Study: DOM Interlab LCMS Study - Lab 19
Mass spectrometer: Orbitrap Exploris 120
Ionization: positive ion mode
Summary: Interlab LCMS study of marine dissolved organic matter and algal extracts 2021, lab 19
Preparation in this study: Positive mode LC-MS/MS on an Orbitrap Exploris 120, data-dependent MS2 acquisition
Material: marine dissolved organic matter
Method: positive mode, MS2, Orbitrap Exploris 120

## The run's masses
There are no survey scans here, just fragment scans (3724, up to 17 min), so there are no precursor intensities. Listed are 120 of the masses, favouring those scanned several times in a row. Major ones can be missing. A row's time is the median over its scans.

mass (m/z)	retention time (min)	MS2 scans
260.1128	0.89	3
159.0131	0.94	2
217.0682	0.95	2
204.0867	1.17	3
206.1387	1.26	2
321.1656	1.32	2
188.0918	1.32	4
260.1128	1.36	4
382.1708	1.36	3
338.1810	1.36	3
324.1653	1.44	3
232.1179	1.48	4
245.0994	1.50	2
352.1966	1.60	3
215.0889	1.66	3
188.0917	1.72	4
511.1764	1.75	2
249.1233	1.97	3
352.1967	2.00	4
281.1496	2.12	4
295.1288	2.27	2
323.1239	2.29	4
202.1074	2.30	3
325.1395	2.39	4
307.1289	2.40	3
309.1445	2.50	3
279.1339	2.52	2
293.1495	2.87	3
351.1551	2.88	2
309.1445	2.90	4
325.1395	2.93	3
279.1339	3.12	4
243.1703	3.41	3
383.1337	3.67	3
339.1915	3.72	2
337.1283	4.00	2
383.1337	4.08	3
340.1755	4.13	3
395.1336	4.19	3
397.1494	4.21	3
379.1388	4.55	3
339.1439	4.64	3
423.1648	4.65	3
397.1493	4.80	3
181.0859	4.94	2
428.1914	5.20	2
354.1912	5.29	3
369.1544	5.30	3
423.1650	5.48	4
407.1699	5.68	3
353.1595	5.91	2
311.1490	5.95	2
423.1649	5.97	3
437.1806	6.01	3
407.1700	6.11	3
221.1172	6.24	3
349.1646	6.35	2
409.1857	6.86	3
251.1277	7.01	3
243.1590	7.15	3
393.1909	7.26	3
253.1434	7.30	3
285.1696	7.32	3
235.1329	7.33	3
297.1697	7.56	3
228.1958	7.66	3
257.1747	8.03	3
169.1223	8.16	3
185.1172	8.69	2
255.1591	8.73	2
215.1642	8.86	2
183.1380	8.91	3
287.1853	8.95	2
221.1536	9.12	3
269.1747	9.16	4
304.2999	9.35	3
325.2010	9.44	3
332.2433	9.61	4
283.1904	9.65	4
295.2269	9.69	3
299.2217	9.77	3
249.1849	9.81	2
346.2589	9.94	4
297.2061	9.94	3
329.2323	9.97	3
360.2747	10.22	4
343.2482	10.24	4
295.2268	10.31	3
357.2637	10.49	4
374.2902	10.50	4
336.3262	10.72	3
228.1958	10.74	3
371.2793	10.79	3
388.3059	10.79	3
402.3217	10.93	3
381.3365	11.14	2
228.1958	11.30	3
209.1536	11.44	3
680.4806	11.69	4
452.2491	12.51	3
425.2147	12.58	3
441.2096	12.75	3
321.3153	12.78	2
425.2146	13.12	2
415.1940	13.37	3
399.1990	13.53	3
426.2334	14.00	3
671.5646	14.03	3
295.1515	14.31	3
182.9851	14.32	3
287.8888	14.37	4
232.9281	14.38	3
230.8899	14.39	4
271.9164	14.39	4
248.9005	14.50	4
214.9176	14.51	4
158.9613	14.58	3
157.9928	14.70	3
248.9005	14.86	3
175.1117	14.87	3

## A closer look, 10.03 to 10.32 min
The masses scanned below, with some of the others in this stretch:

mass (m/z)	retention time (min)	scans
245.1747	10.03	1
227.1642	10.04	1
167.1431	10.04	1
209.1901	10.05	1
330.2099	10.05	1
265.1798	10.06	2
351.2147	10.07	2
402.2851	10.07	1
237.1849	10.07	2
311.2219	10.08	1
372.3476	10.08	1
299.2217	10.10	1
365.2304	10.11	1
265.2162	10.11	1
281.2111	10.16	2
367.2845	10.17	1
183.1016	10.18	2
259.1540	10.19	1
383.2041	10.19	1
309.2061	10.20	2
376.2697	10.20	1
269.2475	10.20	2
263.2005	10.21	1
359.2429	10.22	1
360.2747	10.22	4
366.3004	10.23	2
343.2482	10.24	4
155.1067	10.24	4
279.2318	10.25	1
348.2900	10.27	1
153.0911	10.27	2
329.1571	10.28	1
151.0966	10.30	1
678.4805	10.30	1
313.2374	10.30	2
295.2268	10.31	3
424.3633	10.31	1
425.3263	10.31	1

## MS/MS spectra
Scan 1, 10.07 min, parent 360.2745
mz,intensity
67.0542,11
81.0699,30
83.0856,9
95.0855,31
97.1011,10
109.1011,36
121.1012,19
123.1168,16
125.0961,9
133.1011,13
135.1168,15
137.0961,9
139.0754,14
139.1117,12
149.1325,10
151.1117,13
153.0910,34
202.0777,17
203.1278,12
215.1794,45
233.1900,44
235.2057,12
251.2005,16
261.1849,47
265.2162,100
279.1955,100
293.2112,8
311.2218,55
The ion is C19H38NO5+. Estimated probability 1.00.
Annotated peaks: 67.0542: C5H7+; 81.0699: C6H9+; 83.0856: C6H11+; 95.0855: C7H11+; 97.1011: C7H13+; 109.1011: C8H13+; 123.1168: C9H15+; 125.0961: C8H13O+; 133.1011: C10H13+; 135.1168: C10H15+; 139.0754: C8H11O2+; 139.1117: C9H15O+; 149.1325: C11H17+; 151.1117: C10H15O+; 153.0910: C9H13O2+; 203.1278: C10H19O4+; 215.1794: C16H23+; 233.1900: C16H25O+; 235.2057: C16H27O+; 251.2005: C16H27O2+; 261.1849: C17H25O2+; 265.2162: C17H29O2+; 279.1955: C17H27O3+; 293.2112: C18H29O3+; 311.2218: C18H31O4+

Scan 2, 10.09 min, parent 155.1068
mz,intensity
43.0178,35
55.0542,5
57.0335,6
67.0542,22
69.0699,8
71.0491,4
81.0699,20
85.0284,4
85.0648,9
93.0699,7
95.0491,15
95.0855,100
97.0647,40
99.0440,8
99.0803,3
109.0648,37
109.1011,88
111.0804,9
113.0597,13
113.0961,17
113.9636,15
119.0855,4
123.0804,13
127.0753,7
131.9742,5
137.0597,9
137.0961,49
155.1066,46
The ion is C9H15O2+. Estimated probability 1.00.
Annotated peaks: 43.0178: C2H3O+; 55.0542: C4H7+; 57.0335: C3H5O+ loss of C6H10O; 67.0542: C5H7+ loss of C4H8O2; 69.0699: C5H9+ loss of C4H6O2; 81.0699: C6H9+ loss of C3H6O2; 85.0648: C5H9O+ loss of C4H6O; 93.0699: C7H9+ loss of C2H6O2; 95.0491: C6H7O+ loss of C3H8O; 95.0855: C7H11+ loss of C2H4O2; 97.0647: C6H9O+ loss of C3H6O; 99.0440: C5H7O2+ loss of C4H8; 109.0648: C7H9O+ loss of C2H6O; 109.1011: C8H13+ loss of CH2O2; 111.0804: C7H11O+ loss of C2H4O; 113.0597: C6H9O2+ loss of C3H6; 113.0961: C7H13O+ loss of C2H2O; 119.0855: C9H11+ loss of 2 H2O; 127.0753: C7H11O2+ loss of C2H4; 155.1066: C9H15O2+ (precursor)

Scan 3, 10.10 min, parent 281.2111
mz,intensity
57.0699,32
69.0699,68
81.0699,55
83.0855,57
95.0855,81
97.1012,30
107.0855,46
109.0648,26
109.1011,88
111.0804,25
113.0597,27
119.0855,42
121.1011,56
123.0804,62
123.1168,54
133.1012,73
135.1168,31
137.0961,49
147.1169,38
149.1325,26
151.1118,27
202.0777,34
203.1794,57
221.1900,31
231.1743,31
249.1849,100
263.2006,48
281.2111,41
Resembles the [M+H]+ spectrum of Walleminone (C=C1CC(O)C(O)C(C)C(=O)CC2C1CC2(C)C, m/z 253.1798); the precursor differs by +C2H4. Ion C17H29O3+, neutral C17H28O3. The scaffold is a hypothesis.
Annotated peaks: 57.0699: C4H9+; 69.0699: C5H9+; 81.0699: C6H9+; 83.0855: C6H11+; 95.0855: C7H11+; 97.1012: C7H13+; 107.0855: C8H11+; 109.0648: C7H9O+; 109.1011: C8H13+; 111.0804: C7H11O+; 113.0597: C6H9O2+; 119.0855: C9H11+; 123.1168: C9H15+; 133.1012: C10H13+; 135.1168: C10H15+; 147.1169: C11H15+; 149.1325: C11H17+; 151.1118: C10H15O+; 203.1794: C15H23+ loss of C2H6O3; 263.2006: C17H27O2+ loss of H2O; 281.2111: C17H29O3+ (precursor)

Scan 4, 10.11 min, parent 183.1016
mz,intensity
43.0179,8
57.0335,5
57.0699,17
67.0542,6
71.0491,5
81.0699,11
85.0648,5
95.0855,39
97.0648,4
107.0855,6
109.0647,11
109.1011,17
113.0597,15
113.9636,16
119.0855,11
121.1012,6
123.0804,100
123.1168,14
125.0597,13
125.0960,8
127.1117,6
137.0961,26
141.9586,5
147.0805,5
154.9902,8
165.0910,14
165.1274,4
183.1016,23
Likely formula C10H14O3 ([M+H]+, ion C10H15O3+). Estimated probability 0.86.
Annotated peaks: 43.0179: C2H3O+; 57.0335: C3H5O+; 57.0699: C4H9+; 67.0542: C5H7+; 71.0491: C4H7O+; 81.0699: C6H9+; 85.0648: C5H9O+ loss of C5H6O2; 95.0855: C7H11+ loss of C3H4O3; 97.0648: C6H9O+ loss of C4H6O2; 107.0855: C8H11+ loss of C2H4O3; 109.0647: C7H9O+ loss of C3H6O2; 109.1011: C8H13+ loss of C2H2O3; 113.0597: C6H9O2+ loss of C4H6O; 119.0855: C9H11+ loss of CH2O2 + H2O; 125.0597: C7H9O2+ loss of C3H6O; 125.0960: C8H13O+ loss of C2H2O2; 127.1117: C8H15O+ loss of C2O2; 147.0805: C10H11O+ loss of 2 H2O; 165.0910: C10H13O2+ loss of H2O; 183.1016: C10H15O3+ (precursor)

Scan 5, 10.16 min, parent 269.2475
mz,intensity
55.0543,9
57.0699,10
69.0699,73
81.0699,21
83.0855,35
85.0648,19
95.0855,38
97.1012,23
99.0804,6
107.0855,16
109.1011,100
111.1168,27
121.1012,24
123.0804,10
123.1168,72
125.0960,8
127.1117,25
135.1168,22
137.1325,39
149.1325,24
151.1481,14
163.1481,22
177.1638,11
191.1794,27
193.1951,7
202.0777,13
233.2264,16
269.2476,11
Likely formula C17H32O2 ([M+H]+, ion C17H33O2+). Estimated probability 0.86.
Chance of each structure for C17H32O2 [M+H]+: CC(O)CC1C(C)(O)CCC2C(C)(C)CCCC21C: 16%; none of these: 84%
Annotated peaks: 55.0543: C4H7+; 57.0699: C4H9+; 69.0699: C5H9+; 81.0699: C6H9+; 83.0855: C6H11+; 85.0648: C5H9O+; 95.0855: C7H11+; 97.1012: C7H13+; 99.0804: C6H11O+; 107.0855: C8H11+; 109.1011: C8H13+; 111.1168: C8H15+; 123.1168: C9H15+; 125.0960: C8H13O+; 127.1117: C8H15O+; 135.1168: C10H15+; 137.1325: C10H17+; 151.1481: C11H19+; 191.1794: C14H23+; 193.1951: C14H25+ loss of C3H8O2; 233.2264: C17H29+ loss of 2 H2O; 269.2476: C17H33O2+ (precursor)

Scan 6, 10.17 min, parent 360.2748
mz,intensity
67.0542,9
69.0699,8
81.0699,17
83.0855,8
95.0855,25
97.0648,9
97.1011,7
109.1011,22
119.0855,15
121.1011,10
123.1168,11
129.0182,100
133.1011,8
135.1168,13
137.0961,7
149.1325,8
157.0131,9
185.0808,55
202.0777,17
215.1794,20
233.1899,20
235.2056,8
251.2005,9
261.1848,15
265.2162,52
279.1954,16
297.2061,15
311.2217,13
Likely formula C19H34O5 ([M+NH4]+, ion C19H38NO5+). Estimated probability 0.93.
Annotated peaks: 67.0542: C5H7+; 69.0699: C5H9+; 81.0699: C6H9+; 83.0855: C6H11+; 95.0855: C7H11+; 97.0648: C6H9O+; 97.1011: C7H13+; 109.1011: C8H13+; 119.0855: C9H11+; 123.1168: C9H15+; 129.0182: C5H5O4+; 133.1011: C10H13+; 135.1168: C10H15+; 149.1325: C11H17+; 185.0808: C9H13O4+; 215.1794: C16H23+; 233.1899: C16H25O+; 235.2056: C16H27O+; 251.2005: C16H27O2+; 261.1848: C17H25O2+; 265.2162: C17H29O2+; 279.1954: C17H27O3+; 297.2061: C17H29O4+; 311.2217: C18H31O4+

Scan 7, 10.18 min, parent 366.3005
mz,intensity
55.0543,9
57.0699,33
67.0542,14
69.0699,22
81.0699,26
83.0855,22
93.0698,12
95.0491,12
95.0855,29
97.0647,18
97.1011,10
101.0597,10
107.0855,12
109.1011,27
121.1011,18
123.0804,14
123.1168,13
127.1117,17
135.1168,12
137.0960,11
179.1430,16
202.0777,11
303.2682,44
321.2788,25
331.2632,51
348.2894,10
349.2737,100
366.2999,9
The ion is C22H40NO3+. Estimated probability 1.00.
Annotated peaks: 55.0543: C4H7+; 57.0699: C4H9+; 67.0542: C5H7+; 69.0699: C5H9+; 81.0699: C6H9+; 83.0855: C6H11+; 93.0698: C7H9+; 95.0491: C6H7O+; 95.0855: C7H11+; 97.0647: C6H9O+; 97.1011: C7H13+; 101.0597: C5H9O2+; 107.0855: C8H11+; 109.1011: C8H13+; 123.1168: C9H15+; 127.1117: C8H15O+; 135.1168: C10H15+; 179.1430: C12H19O+; 303.2682: C21H35O+ loss of CH5NO2; 321.2788: C21H37O2+ loss of CH3NO; 331.2632: C22H35O2+ loss of H2O + NH3; 348.2894: C22H38NO2+ loss of H2O; 349.2737: C22H37O3+ loss of NH3; 366.2999: C22H40NO3+ (precursor)

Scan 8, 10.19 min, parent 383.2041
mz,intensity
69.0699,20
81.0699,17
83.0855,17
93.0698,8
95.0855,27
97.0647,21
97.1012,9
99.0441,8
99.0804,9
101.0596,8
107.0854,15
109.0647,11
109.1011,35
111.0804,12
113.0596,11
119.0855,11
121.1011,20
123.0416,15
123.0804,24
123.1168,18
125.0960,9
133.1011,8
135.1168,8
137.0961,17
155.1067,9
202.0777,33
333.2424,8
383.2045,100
[M+Na]+ of C18H32O7; a weak lead is Tributyl citrate, CCCCOC(=O)CC(O)(CC(=O)OCCCC)C(=O)OCCCC or something close to it. This ion alone may not settle the call. Estimated probability 0.61.
Annotated peaks: 69.0699: C5H9+; 81.0699: C6H9+; 83.0855: C6H11+; 93.0698: C7H9+; 95.0855: C7H11+; 97.0647: C6H9O+; 97.1012: C7H13+; 99.0441: C5H7O2+; 99.0804: C6H11O+; 101.0596: C5H9O2+; 107.0854: C8H11+; 109.0647: C7H9O+; 109.1011: C8H13+; 111.0804: C7H11O+; 113.0596: C6H9O2+; 119.0855: C9H11+; 123.0416: C5H8NaO2+; 123.1168: C9H15+; 125.0960: C8H13O+; 133.1011: C10H13+; 135.1168: C10H15+; 155.1067: C9H15O2+; 383.2045: C18H32NaO7+ (precursor)

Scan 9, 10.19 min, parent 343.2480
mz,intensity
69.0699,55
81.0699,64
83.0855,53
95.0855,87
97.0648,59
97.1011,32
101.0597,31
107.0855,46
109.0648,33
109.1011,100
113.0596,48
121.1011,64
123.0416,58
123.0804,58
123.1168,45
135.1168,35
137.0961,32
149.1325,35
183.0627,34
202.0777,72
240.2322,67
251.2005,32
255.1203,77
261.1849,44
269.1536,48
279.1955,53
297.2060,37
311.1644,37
Comes out with scan 6, and together they fit one molecule, C19H34O5, as [M+NH4]+ there and [M+H]+ here. So this ion is probably C19H35O5+.
Annotated peaks: 69.0699: C5H9+; 81.0699: C6H9+; 83.0855: C6H11+; 95.0855: C7H11+; 97.0648: C6H9O+; 97.1011: C7H13+; 101.0597: C5H9O2+; 107.0855: C8H11+; 109.0648: C7H9O+; 109.1011: C8H13+; 113.0596: C6H9O2+; 123.1168: C9H15+; 135.1168: C10H15+; 149.1325: C11H17+; 251.2005: C16H27O2+ loss of C3H8O3; 261.1849: C17H25O2+; 279.1955: C17H27O3+; 297.2060: C17H29O4+ loss of C2H6O

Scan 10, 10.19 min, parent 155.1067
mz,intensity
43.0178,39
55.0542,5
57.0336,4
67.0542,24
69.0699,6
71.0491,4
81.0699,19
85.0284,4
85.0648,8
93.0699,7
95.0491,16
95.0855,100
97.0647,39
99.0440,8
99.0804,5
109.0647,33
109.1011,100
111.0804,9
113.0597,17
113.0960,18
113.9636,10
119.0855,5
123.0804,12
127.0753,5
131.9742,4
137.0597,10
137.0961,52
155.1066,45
The ion is C9H15O2+. Estimated probability 1.00.
Annotated peaks: 43.0178: C2H3O+; 55.0542: C4H7+; 57.0336: C3H5O+ loss of C6H10O; 67.0542: C5H7+ loss of C4H8O2; 69.0699: C5H9+ loss of C4H6O2; 81.0699: C6H9+ loss of C3H6O2; 85.0648: C5H9O+ loss of C4H6O; 93.0699: C7H9+ loss of C2H6O2; 95.0491: C6H7O+ loss of C3H8O; 95.0855: C7H11+ loss of C2H4O2; 97.0647: C6H9O+ loss of C3H6O; 99.0440: C5H7O2+ loss of C4H8; 99.0804: C6H11O+ loss of C3H4O; 109.0647: C7H9O+ loss of C2H6O; 109.1011: C8H13+ loss of CH2O2; 111.0804: C7H11O+ loss of C2H4O; 113.0597: C6H9O2+ loss of C3H6; 113.0960: C7H13O+ loss of C2H2O; 119.0855: C9H11+ loss of 2 H2O; 127.0753: C7H11O2+ loss of C2H4; 155.1066: C9H15O2+ (precursor)

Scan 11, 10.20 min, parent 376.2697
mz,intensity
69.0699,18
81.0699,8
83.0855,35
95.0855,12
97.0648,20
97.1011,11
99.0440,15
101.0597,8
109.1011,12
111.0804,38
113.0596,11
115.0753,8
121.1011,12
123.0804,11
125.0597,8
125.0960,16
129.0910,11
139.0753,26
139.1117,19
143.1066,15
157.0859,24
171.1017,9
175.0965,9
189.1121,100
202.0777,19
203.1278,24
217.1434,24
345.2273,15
Likely formula C19H34O6 ([M+NH4]+, ion C19H38NO6+). Estimated probability 0.85.
Annotated peaks: 69.0699: C5H9+; 81.0699: C6H9+; 83.0855: C6H11+; 95.0855: C7H11+; 97.0648: C6H9O+; 97.1011: C7H13+; 99.0440: C5H7O2+; 101.0597: C5H9O2+; 109.1011: C8H13+; 111.0804: C7H11O+; 113.0596: C6H9O2+; 115.0753: C6H11O2+; 125.0597: C7H9O2+; 125.0960: C8H13O+; 129.0910: C7H13O2+; 139.0753: C8H11O2+; 139.1117: C9H15O+; 143.1066: C8H15O2+; 157.0859: C8H13O3+; 171.1017: C9H15O3+; 175.0965: C8H15O4+; 189.1121: C9H17O4+; 203.1278: C10H19O4+; 217.1434: C11H21O4+; 345.2273: C18H33O6+ loss of CH5N

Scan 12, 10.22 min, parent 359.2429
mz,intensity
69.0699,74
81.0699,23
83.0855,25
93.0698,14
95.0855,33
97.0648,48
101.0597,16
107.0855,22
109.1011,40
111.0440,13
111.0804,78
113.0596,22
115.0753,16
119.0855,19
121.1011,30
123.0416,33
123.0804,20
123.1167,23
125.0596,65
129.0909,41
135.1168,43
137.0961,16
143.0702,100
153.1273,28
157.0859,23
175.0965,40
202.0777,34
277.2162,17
Appears at about the same time as scan 11, and the two masses fit one molecule, C19H34O6, as [M+NH4]+ there and [M+H]+ here. So this ion is probably C19H35O6+.
Annotated peaks: 69.0699: C5H9+; 81.0699: C6H9+; 83.0855: C6H11+; 93.0698: C7H9+; 95.0855: C7H11+; 97.0648: C6H9O+; 101.0597: C5H9O2+; 107.0855: C8H11+; 109.1011: C8H13+; 111.0440: C6H7O2+; 111.0804: C7H11O+; 113.0596: C6H9O2+; 115.0753: C6H11O2+; 119.0855: C9H11+; 123.1167: C9H15+; 125.0596: C7H9O2+; 129.0909: C7H13O2+; 135.1168: C10H15+; 143.0702: C7H11O3+; 153.1273: C10H17O+; 157.0859: C8H13O3+; 175.0965: C8H15O4+; 277.2162: C18H29O2+

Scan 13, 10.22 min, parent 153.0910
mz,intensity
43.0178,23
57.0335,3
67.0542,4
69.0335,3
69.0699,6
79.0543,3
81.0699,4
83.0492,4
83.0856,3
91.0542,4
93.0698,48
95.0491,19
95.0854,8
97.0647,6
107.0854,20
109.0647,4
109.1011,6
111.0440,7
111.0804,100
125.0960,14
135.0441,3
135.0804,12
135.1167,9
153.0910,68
The ion is C9H13O2+. Estimated probability 0.99.
Annotated peaks: 43.0178: C2H3O+; 69.0699: C5H9+ loss of C4H4O2; 83.0492: C5H7O+ loss of C4H6O; 93.0698: C7H9+ loss of C2H4O2; 95.0491: C6H7O+ loss of C3H6O; 95.0854: C7H11+ loss of C2H2O2; 97.0647: C6H9O+ loss of C3H4O; 107.0854: C8H11+ loss of CH2O2; 109.0647: C7H9O+ loss of C2H4O; 109.1011: C8H13+ loss of CO2; 111.0440: C6H7O2+ loss of C3H6; 111.0804: C7H11O+ loss of C2H2O; 125.0960: C8H13O+ loss of CO; 135.0804: C9H11O+ loss of H2O; 153.0910: C9H13O2+ (precursor)

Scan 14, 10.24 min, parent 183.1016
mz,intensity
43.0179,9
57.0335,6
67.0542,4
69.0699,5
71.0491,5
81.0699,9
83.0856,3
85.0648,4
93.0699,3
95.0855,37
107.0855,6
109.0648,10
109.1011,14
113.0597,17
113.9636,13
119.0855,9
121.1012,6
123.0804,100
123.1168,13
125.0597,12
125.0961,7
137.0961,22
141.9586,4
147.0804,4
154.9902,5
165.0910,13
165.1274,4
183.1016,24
Likely formula C10H14O3 ([M+H]+, ion C10H15O3+). Estimated probability 0.86.
Annotated peaks: 43.0179: C2H3O+; 57.0335: C3H5O+; 69.0699: C5H9+; 71.0491: C4H7O+; 81.0699: C6H9+; 95.0855: C7H11+ loss of C3H4O3; 107.0855: C8H11+ loss of C2H4O3; 109.0648: C7H9O+ loss of C3H6O2; 109.1011: C8H13+ loss of C2H2O3; 113.0597: C6H9O2+ loss of C4H6O; 119.0855: C9H11+ loss of CH2O2 + H2O; 125.0597: C7H9O2+ loss of C3H6O; 125.0961: C8H13O+ loss of C2H2O2; 147.0804: C10H11O+ loss of 2 H2O; 165.0910: C10H13O2+ loss of H2O; 183.1016: C10H15O3+ (precursor)

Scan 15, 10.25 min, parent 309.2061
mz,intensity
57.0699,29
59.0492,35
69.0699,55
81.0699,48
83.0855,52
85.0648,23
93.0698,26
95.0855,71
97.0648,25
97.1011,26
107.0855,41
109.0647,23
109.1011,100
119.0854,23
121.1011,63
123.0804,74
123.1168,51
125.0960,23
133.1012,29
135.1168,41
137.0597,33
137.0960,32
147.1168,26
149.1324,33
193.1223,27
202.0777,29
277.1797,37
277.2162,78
The ion is C18H29O4+. Estimated probability 0.91.
Annotated peaks: 57.0699: C4H9+; 59.0492: C3H7O+; 69.0699: C5H9+; 81.0699: C6H9+; 83.0855: C6H11+; 85.0648: C5H9O+; 93.0698: C7H9+; 95.0855: C7H11+; 97.0648: C6H9O+; 97.1011: C7H13+; 107.0855: C8H11+; 109.0647: C7H9O+; 109.1011: C8H13+; 119.0854: C9H11+; 123.1168: C9H15+; 125.0960: C8H13O+; 133.1012: C10H13+; 135.1168: C10H15+; 137.0597: C8H9O2+; 147.1168: C11H15+; 149.1324: C11H17+; 193.1223: C12H17O2+; 277.1797: C17H25O3+ loss of CH4O

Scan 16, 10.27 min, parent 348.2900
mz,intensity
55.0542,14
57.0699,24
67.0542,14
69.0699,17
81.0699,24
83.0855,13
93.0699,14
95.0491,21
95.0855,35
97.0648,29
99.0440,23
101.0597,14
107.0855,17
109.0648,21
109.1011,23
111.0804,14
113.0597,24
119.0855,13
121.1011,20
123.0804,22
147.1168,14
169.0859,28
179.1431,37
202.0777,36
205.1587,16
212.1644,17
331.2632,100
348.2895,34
Best ion formula, uncertain: C22H38NO2+. Estimated probability 0.77.
Annotated peaks: 55.0542: C4H7+; 57.0699: C4H9+; 67.0542: C5H7+; 69.0699: C5H9+; 81.0699: C6H9+; 83.0855: C6H11+; 93.0699: C7H9+; 95.0491: C6H7O+; 95.0855: C7H11+; 97.0648: C6H9O+; 99.0440: C5H7O2+; 101.0597: C5H9O2+; 107.0855: C8H11+; 109.0648: C7H9O+; 109.1011: C8H13+; 111.0804: C7H11O+; 113.0597: C6H9O2+; 119.0855: C9H11+; 147.1168: C11H15+; 179.1431: C12H19O+; 205.1587: C14H21O+; 212.1644: C12H22NO2+; 331.2632: C22H35O2+ loss of NH3; 348.2895: C22H38NO2+ (precursor)

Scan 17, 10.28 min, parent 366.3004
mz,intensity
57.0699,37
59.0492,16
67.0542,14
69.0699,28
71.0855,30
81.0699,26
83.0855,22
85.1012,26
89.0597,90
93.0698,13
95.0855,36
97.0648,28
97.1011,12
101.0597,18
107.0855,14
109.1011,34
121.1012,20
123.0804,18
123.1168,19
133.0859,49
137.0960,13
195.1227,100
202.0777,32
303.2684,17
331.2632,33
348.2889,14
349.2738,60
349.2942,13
The ion is C22H40NO3+. Estimated probability 0.99.
Annotated peaks: 57.0699: C4H9+; 59.0492: C3H7O+; 67.0542: C5H7+; 69.0699: C5H9+; 71.0855: C5H11+; 81.0699: C6H9+; 83.0855: C6H11+; 85.1012: C6H13+; 93.0698: C7H9+; 95.0855: C7H11+; 97.0648: C6H9O+; 97.1011: C7H13+; 101.0597: C5H9O2+; 107.0855: C8H11+; 109.1011: C8H13+; 123.1168: C9H15+; 303.2684: C21H35O+ loss of CH5NO2; 331.2632: C22H35O2+ loss of H2O + NH3; 348.2889: C22H38NO2+ loss of H2O; 349.2738: C22H37O3+ loss of NH3

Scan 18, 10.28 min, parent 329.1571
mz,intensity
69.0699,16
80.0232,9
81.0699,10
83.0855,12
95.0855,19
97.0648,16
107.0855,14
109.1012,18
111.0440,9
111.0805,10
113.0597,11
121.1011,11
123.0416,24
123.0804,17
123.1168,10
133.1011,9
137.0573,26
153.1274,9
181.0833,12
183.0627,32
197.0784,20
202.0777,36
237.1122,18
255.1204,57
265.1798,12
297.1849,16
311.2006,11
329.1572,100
Likely formula C14H26O7 ([M+Na]+, ion C14H26NaO7+). Estimated probability 0.78.
Annotated peaks: 69.0699: C5H9+; 81.0699: C6H9+; 83.0855: C6H11+; 95.0855: C7H11+; 97.0648: C6H9O+; 107.0855: C8H11+; 109.1012: C8H13+; 111.0440: C6H7O2+; 111.0805: C7H11O+; 113.0597: C6H9O2+; 123.0416: C5H8NaO2+; 123.1168: C9H15+; 133.1011: C10H13+; 137.0573: C6H10NaO2+; 153.1274: C10H17O+; 181.0833: C8H14NaO3+; 183.0627: C7H12NaO4+; 197.0784: C8H14NaO4+; 237.1122: C13H17O4+; 255.1204: C11H20NaO5+ loss of C3H6O2; 329.1572: C14H26NaO7+ (precursor)

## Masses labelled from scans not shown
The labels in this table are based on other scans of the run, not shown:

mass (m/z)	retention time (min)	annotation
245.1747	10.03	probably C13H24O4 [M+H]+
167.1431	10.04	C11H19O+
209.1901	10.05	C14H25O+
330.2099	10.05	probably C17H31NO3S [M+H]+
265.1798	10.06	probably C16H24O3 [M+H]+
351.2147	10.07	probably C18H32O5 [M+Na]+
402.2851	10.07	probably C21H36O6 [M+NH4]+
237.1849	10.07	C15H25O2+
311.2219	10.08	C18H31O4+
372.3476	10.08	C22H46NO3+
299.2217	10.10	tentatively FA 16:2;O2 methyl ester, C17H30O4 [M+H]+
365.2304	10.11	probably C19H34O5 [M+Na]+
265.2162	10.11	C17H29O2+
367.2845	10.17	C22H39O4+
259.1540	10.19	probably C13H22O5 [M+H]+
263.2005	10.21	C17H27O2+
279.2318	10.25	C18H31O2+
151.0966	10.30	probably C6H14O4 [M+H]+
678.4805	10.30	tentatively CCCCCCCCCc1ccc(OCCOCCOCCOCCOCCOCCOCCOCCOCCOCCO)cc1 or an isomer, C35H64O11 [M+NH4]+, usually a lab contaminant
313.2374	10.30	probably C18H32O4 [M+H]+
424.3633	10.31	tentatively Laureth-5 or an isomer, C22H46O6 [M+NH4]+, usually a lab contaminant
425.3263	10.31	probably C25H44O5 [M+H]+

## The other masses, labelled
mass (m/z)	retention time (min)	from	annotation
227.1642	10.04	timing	probably [M+H-H2O]+ of the molecule that gives 245.1747 (C13H24O4)
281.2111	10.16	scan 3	probably C17H28O3 [M+H]+
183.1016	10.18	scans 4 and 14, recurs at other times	probably C10H14O3 [M+H]+ (perhaps background, or a peak's tail)
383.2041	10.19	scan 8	tentatively Tributyl citrate or an isomer, C18H32O7 [M+Na]+, usually a lab contaminant
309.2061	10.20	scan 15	C18H29O4+
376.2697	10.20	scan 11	probably C19H34O6 [M+NH4]+
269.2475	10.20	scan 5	probably C17H32O2 [M+H]+
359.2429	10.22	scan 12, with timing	probably [M+H]+ of the molecule that gives 376.2697 (C19H34O6)
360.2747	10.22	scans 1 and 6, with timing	probably [M+NH4]+ of the molecule that gives 343.2482 (C19H34O5)
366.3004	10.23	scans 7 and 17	C22H40NO3+
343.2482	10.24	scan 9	probably C19H34O5 [M+H]+
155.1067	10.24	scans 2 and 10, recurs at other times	C9H15O2+ (perhaps background, or a peak's tail)
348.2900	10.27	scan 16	tentatively C22H38NO2+
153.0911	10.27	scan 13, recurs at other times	C9H13O2+ (perhaps background, or a peak's tail)
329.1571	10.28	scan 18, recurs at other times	probably C14H26O7 [M+Na]+ (perhaps background, or a peak's tail)
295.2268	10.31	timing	probably [M+H-H2O]+ of the molecule that gives 313.2374 (C18H32O4)

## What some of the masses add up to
- At 10.03 min, 2 masses probably come from one molecule, C13H24O4: 245.1747 [M+H]+ and 227.1642 [M+H-H2O]+.
- At 10.20 min, 2 masses probably come from one molecule, C19H34O6: 376.2697 [M+NH4]+ and 359.2429 [M+H]+.
- At 10.24 min, 2 masses probably come from one molecule, C19H34O5: 343.2482 [M+H]+ and 360.2747 [M+NH4]+.
- At 10.30 min, 2 masses probably come from one molecule, C18H32O4: 313.2374 [M+H]+ and 295.2268 [M+H-H2O]+.